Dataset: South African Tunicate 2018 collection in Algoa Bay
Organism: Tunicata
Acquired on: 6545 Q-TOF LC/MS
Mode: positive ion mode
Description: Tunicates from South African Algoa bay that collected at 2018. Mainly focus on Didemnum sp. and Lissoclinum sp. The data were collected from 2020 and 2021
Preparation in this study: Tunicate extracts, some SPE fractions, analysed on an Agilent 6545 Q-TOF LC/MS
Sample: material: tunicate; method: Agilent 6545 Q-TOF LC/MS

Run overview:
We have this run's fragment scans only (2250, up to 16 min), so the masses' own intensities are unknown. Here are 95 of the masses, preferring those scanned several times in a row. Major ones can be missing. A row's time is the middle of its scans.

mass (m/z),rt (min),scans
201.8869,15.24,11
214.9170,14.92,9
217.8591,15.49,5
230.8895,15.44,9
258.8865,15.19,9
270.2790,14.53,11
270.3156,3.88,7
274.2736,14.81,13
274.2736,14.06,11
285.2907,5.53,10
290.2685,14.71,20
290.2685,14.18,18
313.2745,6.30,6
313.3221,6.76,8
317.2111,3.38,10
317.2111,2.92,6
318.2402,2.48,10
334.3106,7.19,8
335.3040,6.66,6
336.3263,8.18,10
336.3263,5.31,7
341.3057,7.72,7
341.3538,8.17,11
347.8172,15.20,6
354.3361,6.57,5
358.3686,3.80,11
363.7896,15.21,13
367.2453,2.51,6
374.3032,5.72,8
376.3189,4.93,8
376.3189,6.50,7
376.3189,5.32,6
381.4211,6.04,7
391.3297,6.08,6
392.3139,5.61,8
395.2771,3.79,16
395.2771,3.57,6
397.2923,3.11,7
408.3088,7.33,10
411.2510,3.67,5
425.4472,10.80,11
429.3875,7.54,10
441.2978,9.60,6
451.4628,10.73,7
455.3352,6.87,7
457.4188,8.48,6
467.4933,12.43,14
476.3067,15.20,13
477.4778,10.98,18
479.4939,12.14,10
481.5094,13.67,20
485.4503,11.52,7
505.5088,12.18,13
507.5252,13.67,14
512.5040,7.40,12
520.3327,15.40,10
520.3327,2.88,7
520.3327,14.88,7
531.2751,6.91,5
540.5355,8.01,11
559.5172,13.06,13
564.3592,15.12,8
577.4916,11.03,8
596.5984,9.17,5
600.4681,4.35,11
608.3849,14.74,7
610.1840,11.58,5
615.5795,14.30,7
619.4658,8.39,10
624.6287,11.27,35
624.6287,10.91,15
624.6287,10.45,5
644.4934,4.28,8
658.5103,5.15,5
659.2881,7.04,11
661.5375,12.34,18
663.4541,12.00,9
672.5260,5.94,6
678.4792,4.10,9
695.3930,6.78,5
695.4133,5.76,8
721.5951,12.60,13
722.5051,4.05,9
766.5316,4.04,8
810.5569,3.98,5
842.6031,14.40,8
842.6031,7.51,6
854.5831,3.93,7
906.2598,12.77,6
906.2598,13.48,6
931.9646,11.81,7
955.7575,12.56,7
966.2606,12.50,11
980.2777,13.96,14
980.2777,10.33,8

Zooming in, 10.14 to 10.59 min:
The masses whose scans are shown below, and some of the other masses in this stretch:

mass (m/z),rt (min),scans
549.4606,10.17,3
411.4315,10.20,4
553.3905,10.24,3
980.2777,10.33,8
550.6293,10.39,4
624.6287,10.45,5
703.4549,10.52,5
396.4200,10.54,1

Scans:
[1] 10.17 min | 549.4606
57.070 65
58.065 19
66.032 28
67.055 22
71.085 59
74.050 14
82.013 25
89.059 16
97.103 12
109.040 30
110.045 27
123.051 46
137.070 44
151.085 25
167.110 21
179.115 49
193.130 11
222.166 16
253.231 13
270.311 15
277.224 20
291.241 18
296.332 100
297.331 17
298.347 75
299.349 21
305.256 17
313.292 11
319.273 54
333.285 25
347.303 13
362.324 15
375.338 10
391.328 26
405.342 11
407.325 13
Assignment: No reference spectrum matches. Tentative formulas, best first: C33H61N2O4+, score 0.11. Low-mass fragments fit 89.059 C4H9O2+, 71.085 C5H11+, 67.055 C5H7+, 58.065 C3H8N+, 57.070 C4H9+.

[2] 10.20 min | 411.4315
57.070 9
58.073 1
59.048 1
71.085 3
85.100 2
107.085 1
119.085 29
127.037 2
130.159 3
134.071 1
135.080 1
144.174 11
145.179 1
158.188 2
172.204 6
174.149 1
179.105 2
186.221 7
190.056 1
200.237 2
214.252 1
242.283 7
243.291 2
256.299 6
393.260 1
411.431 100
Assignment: Best ion formula, uncertain: C26H55N2O+.
Assigned peaks: 57.070 C4H9+ | 59.048 C3H7O+ | 71.085 C5H11+ | 107.085 C8H11+ | 119.085 C9H11+ | 130.159 C8H20N+ | 144.174 C9H22N+ | 200.237 C13H30N+ | 214.252 C14H32N+ | 256.299 C17H38N+ | 411.431 C26H55N2O+ precursor

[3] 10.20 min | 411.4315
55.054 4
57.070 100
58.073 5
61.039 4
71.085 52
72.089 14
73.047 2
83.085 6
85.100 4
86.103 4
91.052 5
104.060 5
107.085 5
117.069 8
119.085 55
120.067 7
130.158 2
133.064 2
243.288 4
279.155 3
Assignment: Likely formula C26H54N2O ([M+H]+, ion C26H55N2O+).
Assigned peaks: 57.070 C4H9+ | 71.085 C5H11+ | 83.085 C6H11+ | 107.085 C8H11+ | 119.085 C9H11+

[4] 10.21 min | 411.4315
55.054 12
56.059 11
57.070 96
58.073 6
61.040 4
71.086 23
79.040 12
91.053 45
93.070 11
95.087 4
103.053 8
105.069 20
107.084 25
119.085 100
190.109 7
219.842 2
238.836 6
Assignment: Likely formula C26H54N2O ([M+H]+, ion C26H55N2O+). This scan alone may not settle the call.
Assigned peaks: 55.054 C4H7+ | 57.070 C4H9+ | 71.086 C5H11+ | 91.053 C7H7+ | 93.070 C7H9+ | 105.069 C8H9+ | 119.085 C9H11+

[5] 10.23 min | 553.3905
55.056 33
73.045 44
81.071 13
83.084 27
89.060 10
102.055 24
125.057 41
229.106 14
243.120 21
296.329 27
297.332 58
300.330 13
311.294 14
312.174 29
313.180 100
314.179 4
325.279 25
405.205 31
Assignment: Best ion formula, uncertain: C30H58NaO5S+. This scan alone may not settle the call.

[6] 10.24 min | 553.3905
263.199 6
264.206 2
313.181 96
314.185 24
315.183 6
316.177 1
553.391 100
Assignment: Likely formula C30H58O5S ([M+Na]+, ion C30H58NaO5S+).
Assigned peaks: 263.199 C15H28NaO2+ | 313.181 C15H30NaO3S+ | 553.391 C30H58NaO5S+ precursor
Structure candidates for C30H58O5S [M+Na]+, most likely first: Didodecyl 3,3'-sulphinylbispropionate, CCCCCCCCCCCCOC(=O)CC[S+]([O-])CCC(=O)OCCCCCCCCCCCC 21% | none of these 79%

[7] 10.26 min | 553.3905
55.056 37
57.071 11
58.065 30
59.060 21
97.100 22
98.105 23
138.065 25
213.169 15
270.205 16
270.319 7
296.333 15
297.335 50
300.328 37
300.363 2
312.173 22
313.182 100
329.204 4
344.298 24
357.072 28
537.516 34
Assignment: Best ion formula, uncertain: C30H58NaO5S+. This scan alone may not settle the call.

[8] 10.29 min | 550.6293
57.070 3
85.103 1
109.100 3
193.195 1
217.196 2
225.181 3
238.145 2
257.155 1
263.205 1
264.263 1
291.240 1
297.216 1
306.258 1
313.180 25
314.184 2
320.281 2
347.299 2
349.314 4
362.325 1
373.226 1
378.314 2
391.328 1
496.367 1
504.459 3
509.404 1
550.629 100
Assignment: Best ion formula, uncertain: C38H80N+.

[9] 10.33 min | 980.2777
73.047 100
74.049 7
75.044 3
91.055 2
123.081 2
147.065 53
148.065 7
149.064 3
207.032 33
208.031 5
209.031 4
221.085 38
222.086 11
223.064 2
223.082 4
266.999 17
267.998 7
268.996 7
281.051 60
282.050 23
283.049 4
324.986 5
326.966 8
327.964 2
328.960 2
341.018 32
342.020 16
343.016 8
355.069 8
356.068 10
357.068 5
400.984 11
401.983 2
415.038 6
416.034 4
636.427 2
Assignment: Reads as siloxane background ion.

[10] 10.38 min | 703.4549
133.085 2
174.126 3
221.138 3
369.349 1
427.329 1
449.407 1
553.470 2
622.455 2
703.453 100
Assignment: Likely formula C42H64O7 ([M+Na]+, ion C42H64NaO7+). This scan alone may not settle the call.
Structure candidates for C42H64O7 [M+Na]+, most likely first: CCCCCCCCCCCCCCCCCC(=O)OCC(O)C1OC(c2ccc(C)c(C)c2)OC2COC(c3ccc(C)c(C)c3)OC21 35% | none of these 65%

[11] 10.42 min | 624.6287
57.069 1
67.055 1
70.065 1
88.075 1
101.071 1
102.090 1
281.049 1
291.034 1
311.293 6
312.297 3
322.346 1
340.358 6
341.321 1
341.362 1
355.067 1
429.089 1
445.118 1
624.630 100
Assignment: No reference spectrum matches. No formula scored well. Low-mass fragments fit 101.071 C4H9N2O+, 70.065 C4H8N+, 67.055 C5H7+, 57.069 C4H9+.

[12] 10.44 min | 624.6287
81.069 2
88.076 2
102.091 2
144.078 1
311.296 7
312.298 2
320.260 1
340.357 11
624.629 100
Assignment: Tentatively 2-[2-hydroxyethyl(octadecyl)amino]ethyl octadecanoate, CCCCCCCCCCCCCCCCCCN(CCO)CCOC(=O)CCCCCCCCCCCCCCCCC or a related isomer (C40H81NO3, [M+H]+).
Assigned peaks: 81.069 C6H9+ | 88.076 C4H10NO+ | 102.091 C5H12NO+ | 311.296 C20H39O2+ | 340.357 C22H46NO+ | 624.629 C40H82NO3+ precursor

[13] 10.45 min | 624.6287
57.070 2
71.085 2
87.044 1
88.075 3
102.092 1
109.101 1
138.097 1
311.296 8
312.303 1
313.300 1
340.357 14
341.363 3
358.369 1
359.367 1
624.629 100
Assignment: [M+H]+ of C40H81NO3; probably 2-[2-hydroxyethyl(octadecyl)amino]ethyl octadecanoate, CCCCCCCCCCCCCCCCCCN(CCO)CCOC(=O)CCCCCCCCCCCCCCCCC or a near isomer. Class: Fatty Acyls.
Assigned peaks: 57.070 C4H9+ | 71.085 C5H11+ | 88.075 C4H10NO+ | 102.092 C5H12NO+ | 109.101 C8H13+ | 311.296 C20H39O2+ | 340.357 C22H46NO+ | 358.369 C22H48NO2+ | 624.629 C40H82NO3+ precursor

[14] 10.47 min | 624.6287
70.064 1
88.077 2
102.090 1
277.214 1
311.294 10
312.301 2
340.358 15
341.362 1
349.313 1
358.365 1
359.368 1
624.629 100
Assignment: [M+H]+ of C40H81NO3; probably 2-[2-hydroxyethyl(octadecyl)amino]ethyl octadecanoate, CCCCCCCCCCCCCCCCCCN(CCO)CCOC(=O)CCCCCCCCCCCCCCCCC or a near isomer.
Assigned peaks: 88.077 C4H10NO+ | 311.294 C20H39O2+ | 340.358 C22H46NO+ | 624.629 C40H82NO3+ precursor

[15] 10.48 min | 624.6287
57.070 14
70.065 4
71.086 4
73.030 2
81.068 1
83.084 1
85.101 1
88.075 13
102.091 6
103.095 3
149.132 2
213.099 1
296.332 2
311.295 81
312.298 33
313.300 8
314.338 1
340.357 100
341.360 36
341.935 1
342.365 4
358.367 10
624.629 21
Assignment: [M+H]+ of C40H81NO3; probably 2-[2-hydroxyethyl(octadecyl)amino]ethyl octadecanoate, CCCCCCCCCCCCCCCCCCN(CCO)CCOC(=O)CCCCCCCCCCCCCCCCC or a near isomer. Class: Fatty Acyls.
Assigned peaks: 57.070 C4H9+ | 71.086 C5H11+ | 88.075 C4H10NO+ | 102.091 C5H12NO+ | 311.295 C20H39O2+ | 340.357 C22H46NO+ | 358.367 C22H48NO2+ | 624.629 C40H82NO3+ precursor

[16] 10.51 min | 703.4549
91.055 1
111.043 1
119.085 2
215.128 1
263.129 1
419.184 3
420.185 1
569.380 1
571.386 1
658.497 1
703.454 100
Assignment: Likely formula C42H64O7 ([M+Na]+, ion C42H64NaO7+).
Assigned peaks: 111.043 C4H8NaO2+ | 119.085 C9H11+ | 215.128 C11H19O4+ | 263.129 C15H19O4+ | 419.184 C24H28NaO5+ | 569.380 C33H54NaO6+ | 703.454 C42H64NaO7+ precursor
Structure candidates for C42H64O7 [M+Na]+, most likely first: CCCCCCCCCCCCCCCCCC(=O)OCC(O)C1OC(c2ccc(C)c(C)c2)OC2COC(c3ccc(C)c(C)c3)OC21 49% | CCCCCCCCCCCCCCCCCC(=O)OCC(O)C1OC(c2ccc(CC)cc2)OC2COC(c3ccc(CC)cc3)OC21 (in silico) 3% | none of these 48%

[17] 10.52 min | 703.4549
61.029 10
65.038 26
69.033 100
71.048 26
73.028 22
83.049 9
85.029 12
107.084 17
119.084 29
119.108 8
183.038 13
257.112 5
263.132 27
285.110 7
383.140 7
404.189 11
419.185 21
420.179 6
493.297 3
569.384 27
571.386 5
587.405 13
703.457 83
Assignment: Likely formula C42H64O7 ([M+Na]+, ion C42H64NaO7+). This scan alone may not settle the call.
Assigned peaks: 61.029 C2H5O2+ | 65.038 C5H5+ | 69.033 C4H5O+ | 71.048 C4H7O+ | 73.028 C3H5O2+ | 83.049 C5H7O+ | 85.029 C4H5O2+ | 285.110 C15H18NaO4+ | 419.185 C24H28NaO5+ | 587.405 C37H56NaO4+ | 703.457 C42H64NaO7+ precursor
Structure candidates for C42H64O7 [M+Na]+, most likely first: CCCCCCCCCCCCCCCCCC(=O)OCC(O)C1OC(c2ccc(C)c(C)c2)OC2COC(c3ccc(C)c(C)c3)OC21 35% | none of these 65%

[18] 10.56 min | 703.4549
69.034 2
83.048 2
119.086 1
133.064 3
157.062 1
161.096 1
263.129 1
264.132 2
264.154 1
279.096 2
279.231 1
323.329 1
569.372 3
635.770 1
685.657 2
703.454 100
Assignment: Likely formula C42H64O7 ([M+Na]+, ion C42H64NaO7+). This scan alone may not settle the call.
Assigned peaks: 69.034 C4H5O+ | 83.048 C5H7O+ | 119.086 C9H11+ | 133.064 C9H9O+ | 157.062 C9H10NaO+ | 161.096 C11H13O+ | 263.129 C15H19O4+ | 703.454 C42H64NaO7+ precursor
Structure candidates for C42H64O7 [M+Na]+, most likely first: CCCCCCCCCCCCCCCCCC(=O)OCC(O)C1OC(c2ccc(C)c(C)c2)OC2COC(c3ccc(C)c(C)c3)OC21 35% | none of these 65%

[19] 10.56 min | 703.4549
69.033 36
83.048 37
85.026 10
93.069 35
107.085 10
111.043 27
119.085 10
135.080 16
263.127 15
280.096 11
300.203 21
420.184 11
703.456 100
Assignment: Best ion formula, uncertain: C42H64NaO7+. This scan alone may not settle the call.

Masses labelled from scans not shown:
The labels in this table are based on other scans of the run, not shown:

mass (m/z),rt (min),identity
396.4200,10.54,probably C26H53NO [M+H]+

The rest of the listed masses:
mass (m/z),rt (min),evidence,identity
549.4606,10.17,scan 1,unlabelled
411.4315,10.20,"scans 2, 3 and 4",probably C26H54N2O [M+H]+
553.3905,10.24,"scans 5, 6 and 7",probably C30H58O5S [M+Na]+
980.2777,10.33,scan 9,probably a siloxane background ion
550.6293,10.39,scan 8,tentatively C38H80N+
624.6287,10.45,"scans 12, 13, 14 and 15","likely 2-[2-hydroxyethyl(octadecyl)amino]ethyl octadecanoate or an isomer, C40H81NO3 [M+H]+, usually a lab contaminant"
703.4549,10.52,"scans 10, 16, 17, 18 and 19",probably C42H64O7 [M+Na]+